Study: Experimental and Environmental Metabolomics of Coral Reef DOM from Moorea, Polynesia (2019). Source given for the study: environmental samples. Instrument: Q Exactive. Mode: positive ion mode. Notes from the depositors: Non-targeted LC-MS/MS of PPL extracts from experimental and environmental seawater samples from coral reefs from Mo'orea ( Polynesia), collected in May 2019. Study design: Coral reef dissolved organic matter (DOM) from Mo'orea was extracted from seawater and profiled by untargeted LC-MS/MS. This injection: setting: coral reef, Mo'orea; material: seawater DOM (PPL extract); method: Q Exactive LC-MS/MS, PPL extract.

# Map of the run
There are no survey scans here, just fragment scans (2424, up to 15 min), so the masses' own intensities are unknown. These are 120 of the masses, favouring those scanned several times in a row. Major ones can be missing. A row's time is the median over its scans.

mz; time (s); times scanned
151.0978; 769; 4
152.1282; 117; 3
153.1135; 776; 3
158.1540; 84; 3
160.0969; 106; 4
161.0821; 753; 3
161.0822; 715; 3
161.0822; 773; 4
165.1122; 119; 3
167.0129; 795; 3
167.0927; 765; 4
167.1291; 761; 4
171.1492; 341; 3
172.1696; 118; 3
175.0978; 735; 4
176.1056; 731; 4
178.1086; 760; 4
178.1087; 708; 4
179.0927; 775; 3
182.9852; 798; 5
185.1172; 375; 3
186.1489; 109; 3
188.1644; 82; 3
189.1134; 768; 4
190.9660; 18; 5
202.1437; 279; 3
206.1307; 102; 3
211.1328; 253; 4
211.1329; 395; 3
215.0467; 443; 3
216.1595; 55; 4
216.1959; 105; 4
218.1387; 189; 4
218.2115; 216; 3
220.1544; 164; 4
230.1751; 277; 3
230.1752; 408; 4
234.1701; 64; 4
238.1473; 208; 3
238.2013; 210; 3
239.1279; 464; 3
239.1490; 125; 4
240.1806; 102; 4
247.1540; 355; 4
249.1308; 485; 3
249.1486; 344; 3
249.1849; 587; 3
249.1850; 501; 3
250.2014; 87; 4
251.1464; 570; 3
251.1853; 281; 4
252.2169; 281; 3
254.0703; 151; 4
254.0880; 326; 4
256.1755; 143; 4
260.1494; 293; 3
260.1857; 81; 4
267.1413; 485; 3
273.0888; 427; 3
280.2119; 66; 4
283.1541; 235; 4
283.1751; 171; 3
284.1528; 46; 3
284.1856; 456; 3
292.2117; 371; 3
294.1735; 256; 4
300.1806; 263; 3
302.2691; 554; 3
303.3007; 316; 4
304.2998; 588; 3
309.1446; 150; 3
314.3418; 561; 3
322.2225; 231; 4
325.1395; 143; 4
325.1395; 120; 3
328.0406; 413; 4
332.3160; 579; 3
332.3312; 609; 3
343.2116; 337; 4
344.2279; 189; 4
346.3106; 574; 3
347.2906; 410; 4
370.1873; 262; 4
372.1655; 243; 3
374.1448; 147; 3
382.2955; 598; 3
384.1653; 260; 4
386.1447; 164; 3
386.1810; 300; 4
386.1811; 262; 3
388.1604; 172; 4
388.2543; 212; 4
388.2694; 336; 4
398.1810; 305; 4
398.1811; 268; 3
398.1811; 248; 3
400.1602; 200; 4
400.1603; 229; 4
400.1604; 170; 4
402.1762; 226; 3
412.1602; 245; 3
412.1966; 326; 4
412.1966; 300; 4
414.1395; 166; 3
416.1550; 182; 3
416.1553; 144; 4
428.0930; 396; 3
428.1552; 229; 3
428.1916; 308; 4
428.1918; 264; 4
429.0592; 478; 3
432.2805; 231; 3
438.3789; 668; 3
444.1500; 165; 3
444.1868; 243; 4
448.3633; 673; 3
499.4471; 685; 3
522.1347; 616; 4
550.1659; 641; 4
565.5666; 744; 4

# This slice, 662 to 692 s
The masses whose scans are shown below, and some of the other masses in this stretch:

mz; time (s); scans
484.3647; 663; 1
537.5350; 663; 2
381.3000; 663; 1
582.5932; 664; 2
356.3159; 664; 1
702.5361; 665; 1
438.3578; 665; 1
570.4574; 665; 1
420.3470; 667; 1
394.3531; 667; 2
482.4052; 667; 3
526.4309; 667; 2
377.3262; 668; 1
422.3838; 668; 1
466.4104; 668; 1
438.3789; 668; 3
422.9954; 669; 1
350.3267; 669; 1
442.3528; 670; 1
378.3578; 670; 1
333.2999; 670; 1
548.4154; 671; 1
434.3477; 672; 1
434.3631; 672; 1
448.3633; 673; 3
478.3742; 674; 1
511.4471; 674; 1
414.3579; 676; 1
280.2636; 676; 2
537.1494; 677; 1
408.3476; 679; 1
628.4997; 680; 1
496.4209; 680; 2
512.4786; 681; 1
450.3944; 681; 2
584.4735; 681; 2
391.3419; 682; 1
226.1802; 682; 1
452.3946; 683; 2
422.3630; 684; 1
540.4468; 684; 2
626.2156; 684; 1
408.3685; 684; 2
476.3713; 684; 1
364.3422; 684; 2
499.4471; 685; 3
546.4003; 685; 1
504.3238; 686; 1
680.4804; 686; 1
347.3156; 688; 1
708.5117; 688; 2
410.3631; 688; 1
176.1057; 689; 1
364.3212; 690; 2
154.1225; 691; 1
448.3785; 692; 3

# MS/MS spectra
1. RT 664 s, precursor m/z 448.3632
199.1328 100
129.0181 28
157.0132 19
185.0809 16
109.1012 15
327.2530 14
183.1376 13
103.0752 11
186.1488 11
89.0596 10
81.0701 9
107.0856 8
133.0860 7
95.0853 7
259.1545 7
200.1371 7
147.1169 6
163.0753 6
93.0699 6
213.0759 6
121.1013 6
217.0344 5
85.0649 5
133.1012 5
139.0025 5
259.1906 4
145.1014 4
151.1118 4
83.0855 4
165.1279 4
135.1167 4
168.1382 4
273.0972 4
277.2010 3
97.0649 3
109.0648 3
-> Likely formula C24H46O6 ([M+NH4]+, ion C24H50NO6+). This scan alone may not settle the call.
Assigned peaks: 259.1906 C14H27O4+ | 199.1328 C11H19O3+ | 186.1488 C10H20NO2+ | 185.0809 C9H13O4+ | 183.1376 C11H19O2+ | 163.0753 C10H11O2+ | 151.1118 C10H15O+ | 147.1169 C11H15+ | 145.1014 C11H13+ | 133.1012 C10H13+ | 129.0181 C5H5O4+ | 109.1012 C8H13+ | 107.0856 C8H11+ | 103.0752 C5H11O2+ | 95.0853 C7H11+ | 93.0699 C7H9+ | 85.0649 C5H9O+ | 83.0855 C6H11+ | 81.0701 C6H9+

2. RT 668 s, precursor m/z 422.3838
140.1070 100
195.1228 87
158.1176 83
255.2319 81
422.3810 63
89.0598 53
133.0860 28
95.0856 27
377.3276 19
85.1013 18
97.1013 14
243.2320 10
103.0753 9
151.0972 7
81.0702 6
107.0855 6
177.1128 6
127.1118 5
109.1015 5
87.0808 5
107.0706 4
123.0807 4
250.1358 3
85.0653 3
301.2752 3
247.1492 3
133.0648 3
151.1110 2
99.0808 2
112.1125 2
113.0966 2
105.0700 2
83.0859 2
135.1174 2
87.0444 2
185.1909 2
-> Small ions: 158.1176 C8H16NO2+, 140.1070 C8H14NO+, 133.0860 C6H13O3+, 127.1118 C8H15O+, 109.1015 C8H13+, 107.0855 C8H11+, 103.0753 C5H11O2+, 97.1013 C7H13+, 95.0856 C7H11+, 89.0598 C4H9O2+, 85.1013 C6H13+, 81.0702 C6H9+.

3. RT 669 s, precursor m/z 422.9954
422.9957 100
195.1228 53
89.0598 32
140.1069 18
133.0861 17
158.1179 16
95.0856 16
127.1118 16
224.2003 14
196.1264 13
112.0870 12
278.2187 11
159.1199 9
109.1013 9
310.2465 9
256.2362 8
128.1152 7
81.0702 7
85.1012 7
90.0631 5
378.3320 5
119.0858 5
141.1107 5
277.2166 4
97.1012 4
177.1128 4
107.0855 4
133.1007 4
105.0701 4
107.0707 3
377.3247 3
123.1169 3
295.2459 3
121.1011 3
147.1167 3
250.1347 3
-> Small ions: 158.1179 C8H16NO2+, 147.1167 C11H15+, 140.1069 C8H14NO+, 133.0861 C6H13O3+, 127.1118 C8H15O+, 123.1169 C9H15+, 119.0858 C9H11+, 112.0870 C5H10N3+, 109.1013 C8H13+, 107.0855 C8H11+, 107.0707 C4H11O3+, 105.0701 C8H9+, 97.1012 C7H13+, 95.0856 C7H11+, 89.0598 C4H9O2+, 85.1012 C6H13+, 81.0702 C6H9+.

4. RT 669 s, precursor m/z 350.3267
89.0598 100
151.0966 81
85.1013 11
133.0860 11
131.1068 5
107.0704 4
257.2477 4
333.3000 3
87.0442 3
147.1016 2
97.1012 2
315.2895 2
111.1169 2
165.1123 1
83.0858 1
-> Tentatively 2-[2-(2-tridecoxyethoxy)ethoxy]ethanol, CCCCCCCCCCCCCOCCOCCOCCO or a related isomer (C19H40O4, [M+NH4]+). Likely class: Organooxygen compounds.
Assigned peaks: 151.0966 C6H15O4+ | 131.1068 C7H15O2+ | 107.0704 C4H11O3+ | 85.1013 C6H13+

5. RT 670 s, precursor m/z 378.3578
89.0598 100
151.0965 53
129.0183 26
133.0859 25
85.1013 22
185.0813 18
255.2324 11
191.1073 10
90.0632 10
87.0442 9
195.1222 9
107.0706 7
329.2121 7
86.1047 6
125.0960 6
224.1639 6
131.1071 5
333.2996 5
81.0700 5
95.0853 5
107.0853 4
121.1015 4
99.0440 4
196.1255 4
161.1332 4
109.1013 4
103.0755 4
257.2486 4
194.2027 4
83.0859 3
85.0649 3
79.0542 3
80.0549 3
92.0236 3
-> Likely formula C21H44O4 ([M+NH4]+, ion C21H48NO4+). Likely class: Organooxygen compounds.
Candidates for C21H44O4 [M+NH4]+, with the chance of each: 0.46 2-[2-(2-pentadecoxyethoxy)ethoxy]ethanol, CCCCCCCCCCCCCCCOCCOCCOCCO | 0.54 other
Assigned peaks: 333.2996 C19H41O4+ (C2H7N lost) | 161.1332 C12H17+ | 151.0965 C6H15O4+ | 131.1071 C7H15O2+ | 125.0960 C8H13O+ | 107.0853 C8H11+ | 107.0706 C4H11O3+ | 99.0440 C5H7O2+ | 95.0853 C7H11+ | 87.0442 C4H7O2+ | 85.1013 C6H13+ | 81.0700 C6H9+

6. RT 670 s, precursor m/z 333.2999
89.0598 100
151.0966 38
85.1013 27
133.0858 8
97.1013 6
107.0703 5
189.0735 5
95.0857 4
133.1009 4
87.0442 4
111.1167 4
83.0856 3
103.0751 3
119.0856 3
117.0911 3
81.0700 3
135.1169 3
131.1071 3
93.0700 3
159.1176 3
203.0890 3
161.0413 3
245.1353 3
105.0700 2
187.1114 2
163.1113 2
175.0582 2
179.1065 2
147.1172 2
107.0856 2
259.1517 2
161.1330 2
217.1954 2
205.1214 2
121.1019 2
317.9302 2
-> Elutes with scan 4, and together they fit one molecule, C19H40O4, as [M+NH4]+ there and [M+H]+ here. Tentatively 2-[2-(2-tridecoxyethoxy)ethoxy]ethanol, CCCCCCCCCCCCCOCCOCCOCCO or a related isomer (C19H40O4, [M+H]+). Likely class: Organooxygen compounds.
Candidates for C19H40O4 [M+H]+, with the chance of each: 0.18 2-[2-(2-tridecoxyethoxy)ethoxy]ethanol, CCCCCCCCCCCCCOCCOCCOCCO | 0.82 other
Assigned peaks: 151.0966 C6H15O4+ | 107.0703 C4H11O3+ | 97.1013 C7H13+ | 95.0857 C7H11+ | 85.1013 C6H13+

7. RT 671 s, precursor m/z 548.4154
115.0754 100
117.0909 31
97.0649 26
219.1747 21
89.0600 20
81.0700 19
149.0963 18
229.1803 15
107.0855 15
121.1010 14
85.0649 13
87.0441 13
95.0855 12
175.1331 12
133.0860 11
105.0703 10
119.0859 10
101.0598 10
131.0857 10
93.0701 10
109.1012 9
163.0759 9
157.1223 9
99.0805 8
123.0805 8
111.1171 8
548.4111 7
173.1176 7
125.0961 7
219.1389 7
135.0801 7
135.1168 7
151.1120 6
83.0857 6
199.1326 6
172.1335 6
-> Tentative composition C27H59NNaO8+. Another ion of the same compound would help confirm this.
Assigned peaks: 548.4111 C27H59NNaO8+ (precursor) | 229.1803 C13H25O3+ | 219.1747 C15H23O+ | 219.1389 C14H19O2+ | 199.1326 C11H19O3+ | 175.1331 C9H19O3+ | 173.1176 C9H17O3+ | 172.1335 C9H18NO2+ | 163.0759 C10H11O2+ | 157.1223 C9H17O2+ | 151.1120 C10H15O+ | 149.0963 C10H13O+ | 135.1168 C10H15+ | 135.0801 C9H11O+ | 131.0857 C10H11+ | 125.0961 C8H13O+ | 123.0805 C8H11O+ | 119.0859 C9H11+ | 117.0909 C6H13O2+ | 115.0754 C6H11O2+ | 111.1171 C8H15+ | 109.1012 C8H13+ | 107.0855 C8H11+ | 105.0703 C8H9+ | 101.0598 C5H9O2+ | 99.0805 C6H11O+ | 97.0649 C6H9O+ | 95.0855 C7H11+ | 93.0701 C7H9+ | 87.0441 C4H7O2+ | 85.0649 C5H9O+ | 83.0857 C6H11+ | 81.0700 C6H9+

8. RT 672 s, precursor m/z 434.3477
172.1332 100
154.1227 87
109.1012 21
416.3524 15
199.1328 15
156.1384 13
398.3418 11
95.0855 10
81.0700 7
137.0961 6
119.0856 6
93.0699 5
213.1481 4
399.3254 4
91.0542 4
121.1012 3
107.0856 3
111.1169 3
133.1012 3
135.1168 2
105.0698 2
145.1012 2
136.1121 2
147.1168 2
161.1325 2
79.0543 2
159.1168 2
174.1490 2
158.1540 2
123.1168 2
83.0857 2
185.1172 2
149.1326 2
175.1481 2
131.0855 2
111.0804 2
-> Tentative composition C23H48NO6+. This scan alone may not settle the call.
Assigned peaks: 213.1481 C12H21O3+ | 199.1328 C11H19O3+ | 172.1332 C9H18NO2+ | 156.1384 C9H18NO+ | 154.1227 C9H16NO+ | 137.0961 C9H13O+ | 119.0856 C9H11+ | 109.1012 C8H13+ | 95.0855 C7H11+ | 93.0699 C7H9+ | 81.0700 C6H9+

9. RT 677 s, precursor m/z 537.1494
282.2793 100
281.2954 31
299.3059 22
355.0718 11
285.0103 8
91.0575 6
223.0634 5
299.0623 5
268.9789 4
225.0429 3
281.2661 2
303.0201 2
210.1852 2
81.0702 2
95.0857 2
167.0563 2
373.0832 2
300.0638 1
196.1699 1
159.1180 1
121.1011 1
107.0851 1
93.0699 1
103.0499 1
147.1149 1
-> Reads as siloxane background ion.

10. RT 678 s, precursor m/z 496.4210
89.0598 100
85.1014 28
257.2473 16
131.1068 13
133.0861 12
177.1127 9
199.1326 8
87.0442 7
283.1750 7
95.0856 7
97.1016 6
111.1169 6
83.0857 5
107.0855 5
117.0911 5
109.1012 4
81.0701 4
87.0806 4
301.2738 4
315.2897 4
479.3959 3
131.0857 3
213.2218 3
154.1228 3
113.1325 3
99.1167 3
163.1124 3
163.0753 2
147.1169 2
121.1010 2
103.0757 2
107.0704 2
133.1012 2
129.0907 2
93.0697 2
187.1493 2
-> Tentatively 3,6,9,12,15,18-Hexaoxadotriacontan-1-ol, CCCCCCCCCCCCCCOCCOCCOCCOCCOCCOCCO or a related isomer (C26H54O7, [M+NH4]+). Likely class: Organooxygen compounds.
Candidates for C26H54O7 [M+NH4]+, with the chance of each: 0.29 3,6,9,12,15,18-Hexaoxadotriacontan-1-ol, CCCCCCCCCCCCCCOCCOCCOCCOCCOCCOCCO | 0.04 CCCCCCCCCCCCOCCOCCOCCOCCOCC(C)OCC(C)O (in silico) | 0.67 other
Assigned peaks: 283.1750 C12H27O7+ | 257.2473 C16H33O2+ | 199.1326 C11H19O3+ | 131.1068 C7H15O2+ | 117.0911 C6H13O2+ | 111.1169 C8H15+ | 109.1012 C8H13+ | 107.0855 C8H11+ | 97.1016 C7H13+ | 95.0856 C7H11+ | 87.0442 C4H7O2+ | 85.1014 C6H13+ | 83.0857 C6H11+ | 81.0701 C6H9+

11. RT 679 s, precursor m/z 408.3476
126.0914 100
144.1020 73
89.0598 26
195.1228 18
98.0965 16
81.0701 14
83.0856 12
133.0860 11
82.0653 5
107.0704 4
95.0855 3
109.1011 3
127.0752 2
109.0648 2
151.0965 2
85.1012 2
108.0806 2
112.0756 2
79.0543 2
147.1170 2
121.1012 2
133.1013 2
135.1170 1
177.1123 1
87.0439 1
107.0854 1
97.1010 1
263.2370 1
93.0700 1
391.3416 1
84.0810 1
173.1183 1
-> Likely formula C25H45NO3 ([M+H]+, ion C25H46NO3+). This scan alone may not settle the call.
Assigned peaks: 144.1020 C7H14NO2+ | 126.0914 C7H12NO+ | 98.0965 C6H12N+ | 83.0856 C6H11+ | 82.0653 C5H8N+ | 81.0701 C6H9+

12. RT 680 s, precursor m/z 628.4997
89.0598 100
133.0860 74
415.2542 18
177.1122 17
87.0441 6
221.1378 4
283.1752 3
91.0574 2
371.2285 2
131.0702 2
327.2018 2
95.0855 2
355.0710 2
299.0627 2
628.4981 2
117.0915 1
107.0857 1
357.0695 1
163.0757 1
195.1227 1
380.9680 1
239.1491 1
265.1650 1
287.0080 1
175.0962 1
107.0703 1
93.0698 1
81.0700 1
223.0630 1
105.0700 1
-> Tentatively CCCCCCCCCCCCCCOCCOCCOCCOCCOCCOCCOCCOCCOCCO or a related isomer (C32H66O10, [M+NH4]+). Likely class: Organooxygen compounds.
Assigned peaks: 628.4981 C32H70NO10+ (precursor) | 415.2542 C18H39O10+ | 221.1378 C10H21O5+ | 177.1122 C8H17O4+ | 133.0860 C6H13O3+ | 89.0598 C4H9O2+ | 87.0441 C4H7O2+

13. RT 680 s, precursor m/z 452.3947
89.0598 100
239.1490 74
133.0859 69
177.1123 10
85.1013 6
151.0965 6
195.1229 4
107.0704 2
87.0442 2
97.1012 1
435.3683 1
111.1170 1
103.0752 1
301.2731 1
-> [M+NH4]+ of C24H50O6; probably CCCCCCCCCCCCCCOCCOCCOCCOCCOCCO or a near isomer. Likely class: Organooxygen compounds.
Assigned peaks: 239.1490 C10H23O6+ | 195.1229 C8H19O5+ | 151.0965 C6H15O4+ | 85.1013 C6H13+

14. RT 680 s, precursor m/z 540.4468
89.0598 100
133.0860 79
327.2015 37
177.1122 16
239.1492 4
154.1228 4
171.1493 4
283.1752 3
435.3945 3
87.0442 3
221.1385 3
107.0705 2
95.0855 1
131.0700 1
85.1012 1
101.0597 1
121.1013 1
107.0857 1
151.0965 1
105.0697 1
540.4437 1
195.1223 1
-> Tentatively CCCCCCCCCCCCCCOCCOCCOCCOCCOCCOCCOCCO or a related isomer (C28H58O8, [M+NH4]+). Likely class: Organooxygen compounds.
Assigned peaks: 540.4437 C28H62NO8+ (precursor) | 327.2015 C14H31O8+

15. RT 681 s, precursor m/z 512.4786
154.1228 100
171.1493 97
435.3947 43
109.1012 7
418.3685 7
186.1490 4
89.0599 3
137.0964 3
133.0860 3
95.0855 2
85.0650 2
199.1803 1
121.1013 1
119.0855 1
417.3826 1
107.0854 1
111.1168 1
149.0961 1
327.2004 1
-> Formula candidates: C30H62N3O3+, score 0.80. The first would be C30H61N3O3 as [M+H]+. Under C30H62N3O3+: fragments: 435.3947 C27H51N2O2+, 186.1490 C10H20NO2+, 171.1493 C9H19N2O+, 154.1228 C9H16NO+, 109.1012 C8H13+.

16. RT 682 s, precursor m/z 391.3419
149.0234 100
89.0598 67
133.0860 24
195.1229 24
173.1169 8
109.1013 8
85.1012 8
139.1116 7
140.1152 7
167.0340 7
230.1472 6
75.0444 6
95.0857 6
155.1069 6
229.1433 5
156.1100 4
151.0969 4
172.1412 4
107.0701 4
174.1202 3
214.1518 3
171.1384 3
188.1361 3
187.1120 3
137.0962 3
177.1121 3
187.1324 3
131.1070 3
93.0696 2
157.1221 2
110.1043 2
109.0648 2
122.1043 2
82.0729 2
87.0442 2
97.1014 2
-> Ion formula C22H47O5+; adduct and structure open. Likely class: Organooxygen compounds.
Assigned peaks: 195.1229 C8H19O5+ | 173.1169 C9H17O3+ | 155.1069 C9H15O2+ | 151.0969 C6H15O4+ | 139.1116 C9H15O+ | 109.1013 C8H13+ | 95.0857 C7H11+ | 85.1012 C6H13+ | 75.0444 C3H7O2+

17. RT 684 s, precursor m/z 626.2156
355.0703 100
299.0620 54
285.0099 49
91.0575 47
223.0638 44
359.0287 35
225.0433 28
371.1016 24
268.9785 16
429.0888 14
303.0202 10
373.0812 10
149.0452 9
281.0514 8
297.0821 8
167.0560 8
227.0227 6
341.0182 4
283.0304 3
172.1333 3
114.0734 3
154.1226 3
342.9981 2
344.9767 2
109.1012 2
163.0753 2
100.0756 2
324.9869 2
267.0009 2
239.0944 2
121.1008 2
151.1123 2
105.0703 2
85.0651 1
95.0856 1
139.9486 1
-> Reads as siloxane background ion.

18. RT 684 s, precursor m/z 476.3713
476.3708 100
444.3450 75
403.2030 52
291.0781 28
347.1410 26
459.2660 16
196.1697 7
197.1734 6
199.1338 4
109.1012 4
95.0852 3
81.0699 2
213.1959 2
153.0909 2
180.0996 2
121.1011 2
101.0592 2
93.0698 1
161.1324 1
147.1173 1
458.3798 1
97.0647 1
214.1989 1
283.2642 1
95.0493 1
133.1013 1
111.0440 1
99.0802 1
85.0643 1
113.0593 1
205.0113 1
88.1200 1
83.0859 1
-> Mass differences fit CH4O to 444.3450. Small ions: 109.1012 C8H13+.

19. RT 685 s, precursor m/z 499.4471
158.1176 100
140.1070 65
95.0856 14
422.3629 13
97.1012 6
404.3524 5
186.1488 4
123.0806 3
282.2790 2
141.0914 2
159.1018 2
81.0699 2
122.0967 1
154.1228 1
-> Tentative composition C29H59N2O4+. Likely class: Fatty Acyls.
Assigned peaks: 422.3629 C26H48NO3+ | 404.3524 C26H46NO2+ | 158.1176 C8H16NO2+ | 140.1070 C8H14NO+ | 97.1012 C7H13+ | 95.0856 C7H11+

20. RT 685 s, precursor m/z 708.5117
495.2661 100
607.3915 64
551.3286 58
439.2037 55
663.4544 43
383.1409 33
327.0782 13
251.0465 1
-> Formula candidates: C44H71NO4P+, score 0.20. Mass differences fit C2H7N to 663.4544.

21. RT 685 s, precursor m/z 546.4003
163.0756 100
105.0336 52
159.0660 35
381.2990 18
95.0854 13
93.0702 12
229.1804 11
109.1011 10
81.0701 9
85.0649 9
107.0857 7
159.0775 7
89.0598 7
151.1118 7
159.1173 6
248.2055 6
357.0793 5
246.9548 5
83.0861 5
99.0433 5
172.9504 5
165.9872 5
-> Tentative composition C29H56NO8+.
Assigned peaks: 381.2990 C23H41O4+ | 229.1804 C13H25O3+ | 163.0756 C10H11O2+ | 159.1173 C12H15+ | 159.0660 C7H11O4+ | 151.1118 C10H15O+ | 109.1011 C8H13+ | 107.0857 C8H11+ | 105.0336 C7H5O+ | 99.0433 C5H7O2+ | 95.0854 C7H11+ | 93.0702 C7H9+ | 85.0649 C5H9O+ | 83.0861 C6H11+ | 81.0701 C6H9+

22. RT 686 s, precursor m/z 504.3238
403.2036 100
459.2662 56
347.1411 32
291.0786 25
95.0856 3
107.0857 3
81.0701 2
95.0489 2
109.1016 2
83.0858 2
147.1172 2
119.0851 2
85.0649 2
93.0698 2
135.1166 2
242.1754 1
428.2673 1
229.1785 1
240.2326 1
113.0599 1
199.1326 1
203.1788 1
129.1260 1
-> Formula candidates: C29H47NO4P+, score 0.32. Mass differences fit C2H7N to 459.2662.

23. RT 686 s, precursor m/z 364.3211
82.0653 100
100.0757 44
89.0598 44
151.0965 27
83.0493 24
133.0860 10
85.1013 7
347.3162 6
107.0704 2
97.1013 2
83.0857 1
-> Ion formula C23H42NO2+; adduct and structure open. This scan alone may not settle the call.
Assigned peaks: 100.0757 C5H10NO+ | 85.1013 C6H13+ | 83.0493 C5H7O+ | 82.0653 C5H8N+

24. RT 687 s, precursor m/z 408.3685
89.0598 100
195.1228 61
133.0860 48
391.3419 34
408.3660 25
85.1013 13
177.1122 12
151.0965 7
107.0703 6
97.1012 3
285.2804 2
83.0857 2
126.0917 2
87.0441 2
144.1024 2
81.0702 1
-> Tentatively 2-[2-[2-(2-tetradecoxyethoxy)ethoxy]ethoxy]ethanol, CCCCCCCCCCCCCCOCCOCCOCCOCCO or a related isomer (C22H46O5, [M+NH4]+). Likely class: Organooxygen compounds.
Assigned peaks: 408.3660 C22H50NO5+ (precursor) | 391.3419 C22H47O5+ (NH3 lost) | 195.1228 C8H19O5+ | 151.0965 C6H15O4+ | 107.0703 C4H11O3+ | 85.1013 C6H13+

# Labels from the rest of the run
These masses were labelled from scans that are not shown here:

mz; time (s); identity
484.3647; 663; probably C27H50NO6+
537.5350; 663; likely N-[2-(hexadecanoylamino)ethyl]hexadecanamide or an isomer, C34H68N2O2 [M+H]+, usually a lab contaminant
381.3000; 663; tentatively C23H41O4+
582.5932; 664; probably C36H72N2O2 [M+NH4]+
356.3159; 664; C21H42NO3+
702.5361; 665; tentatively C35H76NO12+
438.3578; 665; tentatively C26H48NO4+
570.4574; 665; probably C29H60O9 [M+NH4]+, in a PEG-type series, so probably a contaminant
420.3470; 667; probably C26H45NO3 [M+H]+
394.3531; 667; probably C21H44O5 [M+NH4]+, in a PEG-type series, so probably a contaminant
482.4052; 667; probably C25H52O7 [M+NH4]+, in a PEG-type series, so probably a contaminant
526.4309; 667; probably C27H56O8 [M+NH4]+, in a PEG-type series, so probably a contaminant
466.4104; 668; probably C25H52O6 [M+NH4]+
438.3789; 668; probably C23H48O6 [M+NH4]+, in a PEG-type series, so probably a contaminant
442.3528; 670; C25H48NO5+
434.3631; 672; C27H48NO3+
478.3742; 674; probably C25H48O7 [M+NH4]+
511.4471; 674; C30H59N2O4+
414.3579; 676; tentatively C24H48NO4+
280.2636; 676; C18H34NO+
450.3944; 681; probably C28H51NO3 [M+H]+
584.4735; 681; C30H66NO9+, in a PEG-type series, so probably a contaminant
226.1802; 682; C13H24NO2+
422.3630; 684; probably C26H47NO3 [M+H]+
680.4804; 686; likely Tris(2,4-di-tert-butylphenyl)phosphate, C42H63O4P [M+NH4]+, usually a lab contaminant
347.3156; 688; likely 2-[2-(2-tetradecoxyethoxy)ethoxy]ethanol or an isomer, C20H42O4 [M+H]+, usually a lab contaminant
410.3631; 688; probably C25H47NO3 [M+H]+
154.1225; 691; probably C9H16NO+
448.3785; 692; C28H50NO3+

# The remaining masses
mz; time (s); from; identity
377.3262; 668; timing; probably [M+H]+ of the molecule that gives 394.3531 (C21H44O5), in a PEG-type series, so probably a contaminant
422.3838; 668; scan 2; unassigned
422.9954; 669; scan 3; unassigned
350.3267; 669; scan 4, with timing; probably [M+NH4]+ of the molecule that gives 333.2999 (tentatively 2-[2-(2-tridecoxyethoxy)ethoxy]ethanol or an isomer), usually a lab contaminant
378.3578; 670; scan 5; probably C21H44O4 [M+NH4]+
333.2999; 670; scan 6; tentatively 2-[2-(2-tridecoxyethoxy)ethoxy]ethanol or an isomer, C19H40O4 [M+H]+, usually a lab contaminant
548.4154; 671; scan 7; tentatively C27H59NNaO8+
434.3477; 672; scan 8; tentatively C23H48NO6+
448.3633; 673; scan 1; probably C24H46O6 [M+NH4]+
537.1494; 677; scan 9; probably a siloxane background ion
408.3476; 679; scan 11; probably C25H45NO3 [M+H]+
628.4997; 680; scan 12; tentatively CCCCCCCCCCCCCCOCCOCCOCCOCCOCCOCCOCCOCCOCCO or an isomer, C32H66O10 [M+NH4]+, usually a lab contaminant
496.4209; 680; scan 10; tentatively 3,6,9,12,15,18-Hexaoxadotriacontan-1-ol or an isomer, C26H54O7 [M+NH4]+, usually a lab contaminant
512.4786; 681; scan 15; unassigned
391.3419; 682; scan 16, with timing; probably [M+H]+ of the molecule that gives 408.3685 (C22H46O5), usually a lab contaminant
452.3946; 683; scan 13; likely CCCCCCCCCCCCCCOCCOCCOCCOCCOCCO or an isomer, C24H50O6 [M+NH4]+, usually a lab contaminant
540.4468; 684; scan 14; tentatively CCCCCCCCCCCCCCOCCOCCOCCOCCOCCOCCOCCO or an isomer, C28H58O8 [M+NH4]+, usually a lab contaminant
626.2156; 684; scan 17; probably a siloxane background ion
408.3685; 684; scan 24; tentatively 2-[2-[2-(2-tetradecoxyethoxy)ethoxy]ethoxy]ethanol or an isomer, C22H46O5 [M+NH4]+, usually a lab contaminant
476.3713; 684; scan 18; unassigned
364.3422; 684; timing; probably [M+NH4]+ of the molecule that gives 347.3156 (likely 2-[2-(2-tetradecoxyethoxy)ethoxy]ethanol or an isomer), usually a lab contaminant
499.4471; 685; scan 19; tentatively C29H59N2O4+
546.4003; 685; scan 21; tentatively C29H56NO8+
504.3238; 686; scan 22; unassigned
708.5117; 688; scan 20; unassigned
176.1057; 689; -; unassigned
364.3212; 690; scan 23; probably C23H42NO2+

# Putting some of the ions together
- At 667 s, 2 masses probably come from one molecule, C21H44O5, in a PEG-type series, so probably a contaminant: 394.3531 [M+NH4]+ and 377.3262 [M+H]+.
- At 670 s, 2 masses probably come from one molecule, tentatively 2-[2-(2-tridecoxyethoxy)ethoxy]ethanol or an isomer (C19H40O4), usually a lab contaminant: 333.2999 [M+H]+ and 350.3267 [M+NH4]+.
- At 684 s, 2 masses probably come from one molecule, tentatively 2-[2-[2-(2-tetradecoxyethoxy)ethoxy]ethoxy]ethanol or an isomer (C22H46O5), usually a lab contaminant: 408.3685 [M+NH4]+ and 391.3419 [M+H]+.
- At 688 s, 2 masses probably come from one molecule, likely 2-[2-(2-tetradecoxyethoxy)ethoxy]ethanol or an isomer (C20H42O4), usually a lab contaminant: 347.3156 [M+H]+ and 364.3422 [M+NH4]+.